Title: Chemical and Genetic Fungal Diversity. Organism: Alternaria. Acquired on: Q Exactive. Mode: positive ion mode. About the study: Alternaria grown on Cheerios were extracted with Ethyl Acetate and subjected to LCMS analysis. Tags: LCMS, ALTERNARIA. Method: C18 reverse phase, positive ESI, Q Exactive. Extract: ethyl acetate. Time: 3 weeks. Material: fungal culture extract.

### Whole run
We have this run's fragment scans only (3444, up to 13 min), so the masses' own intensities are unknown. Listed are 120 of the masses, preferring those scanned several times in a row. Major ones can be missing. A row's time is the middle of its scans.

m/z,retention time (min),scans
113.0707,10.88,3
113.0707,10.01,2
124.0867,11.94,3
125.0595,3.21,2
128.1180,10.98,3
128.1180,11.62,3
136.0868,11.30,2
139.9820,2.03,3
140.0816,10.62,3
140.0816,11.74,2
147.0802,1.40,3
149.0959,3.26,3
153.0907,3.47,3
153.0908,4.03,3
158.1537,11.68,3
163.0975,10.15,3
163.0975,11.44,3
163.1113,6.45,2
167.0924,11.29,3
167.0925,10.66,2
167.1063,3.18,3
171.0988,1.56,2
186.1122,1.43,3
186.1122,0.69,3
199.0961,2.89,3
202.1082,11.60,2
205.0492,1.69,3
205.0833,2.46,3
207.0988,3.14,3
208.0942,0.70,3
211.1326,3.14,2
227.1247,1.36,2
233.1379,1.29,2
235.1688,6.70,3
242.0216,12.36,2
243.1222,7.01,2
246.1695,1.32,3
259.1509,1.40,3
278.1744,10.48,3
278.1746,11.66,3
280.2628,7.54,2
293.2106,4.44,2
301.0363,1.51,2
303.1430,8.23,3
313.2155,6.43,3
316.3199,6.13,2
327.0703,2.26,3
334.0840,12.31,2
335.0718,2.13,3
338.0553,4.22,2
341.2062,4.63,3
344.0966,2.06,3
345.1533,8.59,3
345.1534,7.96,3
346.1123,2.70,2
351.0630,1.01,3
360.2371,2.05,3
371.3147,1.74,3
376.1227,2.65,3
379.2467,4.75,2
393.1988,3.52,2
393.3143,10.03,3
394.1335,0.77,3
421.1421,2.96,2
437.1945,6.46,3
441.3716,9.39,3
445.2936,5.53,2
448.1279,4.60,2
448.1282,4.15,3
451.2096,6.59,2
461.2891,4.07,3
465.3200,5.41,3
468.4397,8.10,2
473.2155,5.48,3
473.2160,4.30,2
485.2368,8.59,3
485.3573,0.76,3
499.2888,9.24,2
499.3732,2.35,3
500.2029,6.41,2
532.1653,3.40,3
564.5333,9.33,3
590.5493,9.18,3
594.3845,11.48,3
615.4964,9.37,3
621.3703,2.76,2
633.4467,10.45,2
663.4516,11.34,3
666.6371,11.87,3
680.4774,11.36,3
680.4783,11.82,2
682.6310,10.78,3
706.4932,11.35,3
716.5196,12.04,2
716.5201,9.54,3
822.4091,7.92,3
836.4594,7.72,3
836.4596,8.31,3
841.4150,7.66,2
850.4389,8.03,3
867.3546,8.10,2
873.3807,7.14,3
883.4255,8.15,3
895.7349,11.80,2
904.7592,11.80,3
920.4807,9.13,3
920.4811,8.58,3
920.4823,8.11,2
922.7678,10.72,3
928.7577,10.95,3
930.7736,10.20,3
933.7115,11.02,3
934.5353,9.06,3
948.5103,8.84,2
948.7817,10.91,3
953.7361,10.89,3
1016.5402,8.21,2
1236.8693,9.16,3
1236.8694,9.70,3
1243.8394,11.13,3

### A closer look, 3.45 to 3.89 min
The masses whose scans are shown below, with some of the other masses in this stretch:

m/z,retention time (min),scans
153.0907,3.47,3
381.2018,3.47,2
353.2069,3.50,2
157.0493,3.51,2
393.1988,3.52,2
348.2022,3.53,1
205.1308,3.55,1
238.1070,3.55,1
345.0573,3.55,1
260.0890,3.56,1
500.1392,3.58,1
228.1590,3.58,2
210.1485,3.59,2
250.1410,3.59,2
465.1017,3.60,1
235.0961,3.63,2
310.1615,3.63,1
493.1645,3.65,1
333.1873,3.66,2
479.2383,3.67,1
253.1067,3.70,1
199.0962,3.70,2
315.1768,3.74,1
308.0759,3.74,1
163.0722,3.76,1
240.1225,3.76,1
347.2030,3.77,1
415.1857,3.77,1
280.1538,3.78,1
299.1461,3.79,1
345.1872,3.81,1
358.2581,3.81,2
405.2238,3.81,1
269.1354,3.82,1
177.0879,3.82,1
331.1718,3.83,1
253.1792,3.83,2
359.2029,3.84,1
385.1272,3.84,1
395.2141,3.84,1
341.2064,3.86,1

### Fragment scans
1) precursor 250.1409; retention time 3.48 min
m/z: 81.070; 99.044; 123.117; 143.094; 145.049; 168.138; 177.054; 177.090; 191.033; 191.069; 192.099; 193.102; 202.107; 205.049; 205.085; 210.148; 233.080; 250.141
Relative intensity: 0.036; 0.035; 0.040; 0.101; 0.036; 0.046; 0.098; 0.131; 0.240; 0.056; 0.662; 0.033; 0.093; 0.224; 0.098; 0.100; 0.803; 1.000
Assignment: Tentative composition C12H21NNaO3+. Another ion of the same compound would help confirm this.

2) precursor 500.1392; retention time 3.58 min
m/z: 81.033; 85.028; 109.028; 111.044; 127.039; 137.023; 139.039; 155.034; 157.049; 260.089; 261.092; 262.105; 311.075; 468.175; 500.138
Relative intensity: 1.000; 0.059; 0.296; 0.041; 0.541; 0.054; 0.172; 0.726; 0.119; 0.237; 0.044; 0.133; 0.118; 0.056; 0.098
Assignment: Likely formula C21H22O13 ([M+NH4]+, ion C21H26NO13+).
Assigned peaks:
81.033 C5H5O+
85.028 C4H5O2+
109.028 C6H5O2+
111.044 C6H7O2+
127.039 C6H7O3+
137.023 C7H5O3+
139.039 C7H7O3+
155.034 C7H7O4+
157.049 C7H9O4+
260.089 C11H16O7+•
311.075 C14H15O8+ (loss of C7H11NO5)
500.138 C21H26NO13+ (precursor)

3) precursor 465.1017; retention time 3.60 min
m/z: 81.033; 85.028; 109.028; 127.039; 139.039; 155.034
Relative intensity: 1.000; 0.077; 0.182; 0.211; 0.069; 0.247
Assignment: Appears at about the same time as scan 2, and the two masses fit one molecule, C21H22O13, as [M+NH4]+ there and [M+H-H2O]+ here. The ion is then C21H21O12+.
Assigned peaks:
81.033 C5H5O+
85.028 C4H5O2+
109.028 C6H5O2+
127.039 C6H7O3+
139.039 C7H7O3+
155.034 C7H7O4+

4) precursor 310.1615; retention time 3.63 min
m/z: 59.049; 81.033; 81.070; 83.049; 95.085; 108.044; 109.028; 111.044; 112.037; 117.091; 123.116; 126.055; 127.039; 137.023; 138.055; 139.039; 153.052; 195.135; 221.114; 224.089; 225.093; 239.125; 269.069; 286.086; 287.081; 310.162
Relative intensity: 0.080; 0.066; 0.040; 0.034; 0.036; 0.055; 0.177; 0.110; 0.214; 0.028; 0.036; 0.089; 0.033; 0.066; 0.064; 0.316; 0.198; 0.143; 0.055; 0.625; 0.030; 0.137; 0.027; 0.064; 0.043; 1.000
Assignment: Likely formula C14H25NO5 ([M+Na]+, ion C14H25NNaO5+).
Assigned peaks:
59.049 C3H7O+
81.033 C5H5O+
81.070 C6H9+
83.049 C5H7O+
95.085 C7H11+
108.044 C6H6NO+
109.028 C6H5O2+
111.044 C6H7O2+ (loss of C8H18NNaO3)
112.037 C3H7NNaO2+ (loss of C11H18O3)
117.091 C6H13O2+ (loss of C8H12NNaO3)
123.116 C9H15+ (loss of C5H10NNaO5)
126.055 C6H8NO2+ (loss of C8H17NaO3)
127.039 C6H7O3+ (loss of C8H18NNaO2)
137.023 C7H5O3+
138.055 C7H8NO2+
139.039 C7H7O3+
153.052 C6H10NaO3+ (loss of C8H15NO2)
195.135 C10H20NaO2+ (loss of C4H5NO3)
221.114 C11H18NaO3+ (loss of C3H7NO2)
224.089 C9H15NNaO4+ (loss of C5H10O)
239.125 C11H20NaO4+ (loss of C3H5NO)
310.162 C14H25NNaO5+ (precursor)

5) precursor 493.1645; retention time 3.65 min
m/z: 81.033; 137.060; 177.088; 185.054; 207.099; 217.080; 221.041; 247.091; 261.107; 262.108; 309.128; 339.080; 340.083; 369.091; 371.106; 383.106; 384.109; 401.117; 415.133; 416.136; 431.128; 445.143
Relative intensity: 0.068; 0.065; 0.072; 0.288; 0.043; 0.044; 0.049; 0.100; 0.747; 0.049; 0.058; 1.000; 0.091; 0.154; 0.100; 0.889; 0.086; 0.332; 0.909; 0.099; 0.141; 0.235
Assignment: By mass alone: 137.060 C8H9O2+, 81.033 C5H5O+.

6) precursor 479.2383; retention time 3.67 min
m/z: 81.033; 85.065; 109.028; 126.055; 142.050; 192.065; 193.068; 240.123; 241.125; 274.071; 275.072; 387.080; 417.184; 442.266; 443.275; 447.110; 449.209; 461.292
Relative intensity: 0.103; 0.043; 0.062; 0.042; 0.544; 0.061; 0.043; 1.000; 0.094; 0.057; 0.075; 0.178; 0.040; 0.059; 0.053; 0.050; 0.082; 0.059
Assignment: The ion at 240.123 would be the monomer if this is a proton-bound dimer. By mass alone: 142.050 C6H8NO3+, 109.028 C6H5O2+, 81.033 C5H5O+.

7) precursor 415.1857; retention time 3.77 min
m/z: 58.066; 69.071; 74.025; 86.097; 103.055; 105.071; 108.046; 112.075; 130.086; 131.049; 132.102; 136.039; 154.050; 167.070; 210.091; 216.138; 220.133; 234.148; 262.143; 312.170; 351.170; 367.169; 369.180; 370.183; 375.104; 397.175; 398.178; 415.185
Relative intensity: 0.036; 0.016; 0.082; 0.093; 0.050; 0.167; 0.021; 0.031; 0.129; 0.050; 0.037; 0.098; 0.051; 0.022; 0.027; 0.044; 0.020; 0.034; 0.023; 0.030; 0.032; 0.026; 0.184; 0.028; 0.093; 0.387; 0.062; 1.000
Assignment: Likely formula C22H26N2O6 ([M+H]+, ion C22H27N2O6+).
Assigned peaks:
112.075 C6H10NO+
130.086 C6H12NO2+
131.049 C9H7O+
132.102 C6H14NO2+
136.039 C7H6NO2+
154.050 C7H8NO3+
167.070 C9H11O3+
210.091 C14H12NO+
216.138 C14H18NO+ (loss of C8H9NO5)
220.133 C13H18NO2+ (loss of C9H9NO4)
234.148 C14H20NO2+ (loss of C8H7NO4)
262.143 C15H20NO3+ (loss of C7H7NO3)
351.170 C21H23N2O3+ (loss of CH2O2 + H2O)
369.180 C21H25N2O4+ (loss of CH2O2)
397.175 C22H25N2O5+ (loss of H2O)
415.185 C22H27N2O6+ (precursor)

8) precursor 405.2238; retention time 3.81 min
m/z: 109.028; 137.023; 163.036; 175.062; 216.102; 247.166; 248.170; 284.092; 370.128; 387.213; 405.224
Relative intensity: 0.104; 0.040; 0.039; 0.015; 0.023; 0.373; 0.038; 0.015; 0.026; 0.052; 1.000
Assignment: Likely formula C21H34O6 ([M+Na]+, ion C21H34NaO6+).
Assigned peaks:
109.028 C6H5O2+
137.023 C7H5O3+
163.036 C7H8NaO3+
247.166 C14H24NaO2+ (loss of C7H10O4)
387.213 C21H32NaO5+ (loss of H2O)
405.224 C21H34NaO6+ (precursor)
Structure candidates for C21H34O6 [M+Na]+, most likely first:
10% BCA 6, CC(CCC(O)C(C)(C)O)C1=CCC(C)(O)C1CC1=C(O)C(O)CCC1=O
5% Bicycloalternarene B, CC(=CCCC(C)(O)C1CC2=C(CCC(O)C2=O)O1)CCC(O)C(C)(C)O
4% Bicycloalternarene A, CC(C)=CCCC(C)(O)C(O)CCC(C)(O)C1CC2=C(CCC(O)C2=O)O1
81% not listed

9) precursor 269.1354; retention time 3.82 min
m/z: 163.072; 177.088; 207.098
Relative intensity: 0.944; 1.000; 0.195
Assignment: Tentative composition C12H22NaO5+. Another ion of the same compound would help confirm this.
Assigned peaks:
163.072 C8H12NaO2+ (loss of C4H10O3)
177.088 C9H14NaO2+ (loss of C3H8O3)
207.098 C10H16NaO3+ (loss of C2H6O2)

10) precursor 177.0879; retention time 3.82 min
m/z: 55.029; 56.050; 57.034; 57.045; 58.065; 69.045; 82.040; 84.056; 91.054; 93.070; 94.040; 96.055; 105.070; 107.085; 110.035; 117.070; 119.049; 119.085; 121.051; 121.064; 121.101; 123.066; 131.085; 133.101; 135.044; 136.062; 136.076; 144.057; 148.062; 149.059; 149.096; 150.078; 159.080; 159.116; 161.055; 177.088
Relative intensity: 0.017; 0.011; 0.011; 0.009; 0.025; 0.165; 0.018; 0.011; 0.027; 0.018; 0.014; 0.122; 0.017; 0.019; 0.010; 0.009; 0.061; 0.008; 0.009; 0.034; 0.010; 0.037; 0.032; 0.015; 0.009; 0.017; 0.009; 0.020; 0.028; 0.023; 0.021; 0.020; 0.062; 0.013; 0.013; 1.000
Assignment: Tentative composition C7H9N6+.
Assigned peaks:
55.029 C2H3N2+ (loss of C5H6N4)
56.050 C3H6N+ (loss of C4H3N5)
57.045 C2H5N2+ (loss of C5H4N4)
69.045 C3H5N2+ (loss of C4H4N4)
82.040 C3H4N3+ (loss of C4H5N3)
84.056 C3H6N3+ (loss of C4H3N3)
94.040 C4H4N3+ (loss of C3H5N3)
96.055 C4H6N3+ (loss of C3H3N3)
123.066 C5H7N4+ (loss of C2H2N2)
136.062 C5H6N5+ (loss of C2H3N)
148.062 C6H6N5+ (loss of CH3N)
150.078 C6H8N5+ (loss of HCN)
177.088 C7H9N6+ (precursor)

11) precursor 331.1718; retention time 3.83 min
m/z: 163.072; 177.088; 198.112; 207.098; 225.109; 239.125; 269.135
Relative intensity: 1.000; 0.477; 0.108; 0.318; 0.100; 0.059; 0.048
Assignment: Tentative composition C12H23N6O5+.
Assigned peaks:
163.072 C6H7N6+
177.088 C7H9N6+
225.109 C8H13N6O2+ (loss of C4H10O3)
239.125 C9H15N6O2+ (loss of C3H8O3)
269.135 C10H17N6O3+ (loss of C2H6O2)
Structure candidates, most likely first:
8% COCN(COC)c1nc(NC=O)nc(N(COC)COC)n1 as [M+H]+
6% COCN(CO)c1nc(N(CO)COC)nc(N(CO)COC)n1 as [M+H-H2O]+
3% COCN(CO)c1nc(N(CO)CO)nc(N(COC)COC)n1 as [M+H-H2O]+
83% not listed

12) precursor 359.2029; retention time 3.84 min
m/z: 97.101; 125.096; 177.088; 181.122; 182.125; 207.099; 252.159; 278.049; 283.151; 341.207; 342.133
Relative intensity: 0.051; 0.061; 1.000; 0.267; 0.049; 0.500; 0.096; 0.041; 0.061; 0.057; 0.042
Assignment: Tentative composition C14H27N6O5+. This scan alone may not settle the call.
Assigned peaks:
97.101 C7H13+
125.096 C8H13O+
177.088 C7H9N6+
283.151 C11H19N6O3+ (loss of C3H8O2)

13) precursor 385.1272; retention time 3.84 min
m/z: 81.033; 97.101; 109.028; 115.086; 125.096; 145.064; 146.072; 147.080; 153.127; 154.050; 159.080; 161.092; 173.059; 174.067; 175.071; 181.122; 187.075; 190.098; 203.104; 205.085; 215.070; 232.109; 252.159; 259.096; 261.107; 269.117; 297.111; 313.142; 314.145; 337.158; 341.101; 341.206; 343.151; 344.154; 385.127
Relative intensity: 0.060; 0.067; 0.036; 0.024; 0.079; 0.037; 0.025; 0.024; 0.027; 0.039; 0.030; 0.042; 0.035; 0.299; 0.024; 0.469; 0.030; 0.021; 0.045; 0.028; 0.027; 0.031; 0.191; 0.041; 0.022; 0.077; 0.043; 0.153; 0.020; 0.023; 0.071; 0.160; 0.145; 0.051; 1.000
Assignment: Tentative composition C21H21O7+.

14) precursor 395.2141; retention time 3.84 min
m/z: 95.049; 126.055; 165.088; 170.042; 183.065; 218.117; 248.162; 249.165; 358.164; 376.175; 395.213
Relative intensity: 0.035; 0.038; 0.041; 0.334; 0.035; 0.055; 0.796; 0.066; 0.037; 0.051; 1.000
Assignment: Tentative composition C18H32N2NaO6+.
Assigned peaks:
95.049 C6H7O+
126.055 C6H8NO2+
165.088 C8H14NaO2+
170.042 C5H9NNaO4+
183.065 C9H11O4+
248.162 C13H23NNaO2+ (loss of C5H9NO4)
395.213 C18H32N2NaO6+ (precursor)

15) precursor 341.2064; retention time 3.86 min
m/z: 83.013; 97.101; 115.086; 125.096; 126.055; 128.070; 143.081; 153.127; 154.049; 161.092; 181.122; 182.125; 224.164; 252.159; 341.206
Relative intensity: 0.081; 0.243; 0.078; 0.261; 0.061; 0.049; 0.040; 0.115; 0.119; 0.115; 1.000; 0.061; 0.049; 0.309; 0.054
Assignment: Tentative composition C17H29N2O5+.
Assigned peaks:
83.013 C4H3O2+
97.101 C7H13+
115.086 C5H11N2O+
125.096 C8H13O+
126.055 C6H8NO2+
128.070 C6H10NO2+
143.081 C6H11N2O2+ (loss of C11H18O3)
153.127 C10H17O+ (loss of C7H12N2O4)
154.049 C7H8NO3+ (loss of C10H21NO2)
161.092 C6H13N2O3+ (loss of C11H16O2)
181.122 C11H17O2+ (loss of C6H12N2O3)
224.164 C13H22NO2+ (loss of C4H7NO3)
252.159 C14H22NO3+ (loss of C3H7NO2)
341.206 C17H29N2O5+ (precursor)

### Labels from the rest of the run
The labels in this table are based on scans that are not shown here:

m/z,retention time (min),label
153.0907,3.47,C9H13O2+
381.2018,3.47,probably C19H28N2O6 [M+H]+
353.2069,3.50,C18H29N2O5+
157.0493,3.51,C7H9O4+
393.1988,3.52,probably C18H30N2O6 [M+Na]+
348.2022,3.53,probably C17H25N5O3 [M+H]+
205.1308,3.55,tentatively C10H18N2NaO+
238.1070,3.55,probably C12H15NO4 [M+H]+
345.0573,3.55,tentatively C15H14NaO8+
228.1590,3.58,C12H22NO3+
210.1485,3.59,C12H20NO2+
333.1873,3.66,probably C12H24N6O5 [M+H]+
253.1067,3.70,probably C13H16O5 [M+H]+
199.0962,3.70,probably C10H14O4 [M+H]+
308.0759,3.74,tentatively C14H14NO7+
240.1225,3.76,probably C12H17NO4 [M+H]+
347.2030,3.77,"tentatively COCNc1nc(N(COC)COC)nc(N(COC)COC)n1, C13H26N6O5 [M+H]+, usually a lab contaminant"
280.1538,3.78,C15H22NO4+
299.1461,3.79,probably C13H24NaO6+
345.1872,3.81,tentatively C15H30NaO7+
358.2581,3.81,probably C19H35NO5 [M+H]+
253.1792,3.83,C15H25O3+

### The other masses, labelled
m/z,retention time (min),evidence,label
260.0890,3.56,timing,probably [M+Na]+ of the molecule that gives 238.1070 (C12H15NO4)
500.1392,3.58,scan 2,probably C21H22O13 [M+NH4]+
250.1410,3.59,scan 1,tentatively C12H21NNaO3+
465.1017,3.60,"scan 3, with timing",probably [M+H-H2O]+ of the molecule that gives 500.1392 (C21H22O13)
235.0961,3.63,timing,probably [M+H-H2O]+ of the molecule that gives 253.1067 (C13H16O5)
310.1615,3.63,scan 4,probably C14H25NO5 [M+Na]+
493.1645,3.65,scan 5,unknown
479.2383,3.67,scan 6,unknown
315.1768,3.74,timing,probably [M+H-H2O]+ of the molecule that gives 333.1873 (C12H24N6O5)
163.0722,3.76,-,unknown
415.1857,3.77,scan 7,probably C22H26N2O6 [M+H]+
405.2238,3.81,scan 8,probably C21H34O6 [M+Na]+
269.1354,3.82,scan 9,tentatively C12H22NaO5+
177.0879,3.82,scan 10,tentatively C7H9N6+
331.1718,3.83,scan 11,tentatively C12H23N6O5+
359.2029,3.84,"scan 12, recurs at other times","tentatively C14H27N6O5+ (perhaps background, or a peak's tail)"
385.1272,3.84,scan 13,tentatively C21H21O7+
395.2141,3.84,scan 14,tentatively C18H32N2NaO6+
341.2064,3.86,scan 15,tentatively C17H29N2O5+

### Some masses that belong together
- At 3.55 min, 2 masses probably come from one molecule, C12H15NO4: 238.1070 [M+H]+ and 260.0890 [M+Na]+.
- At 3.58 min, 2 masses probably come from one molecule, C21H22O13: 500.1392 [M+NH4]+ and 465.1017 [M+H-H2O]+.
- At 3.66 min, 2 masses probably come from one molecule, C12H24N6O5: 333.1873 [M+H]+ and 315.1768 [M+H-H2O]+.
- At 3.70 min, 2 masses probably come from one molecule, C13H16O5: 253.1067 [M+H]+ and 235.0961 [M+H-H2O]+.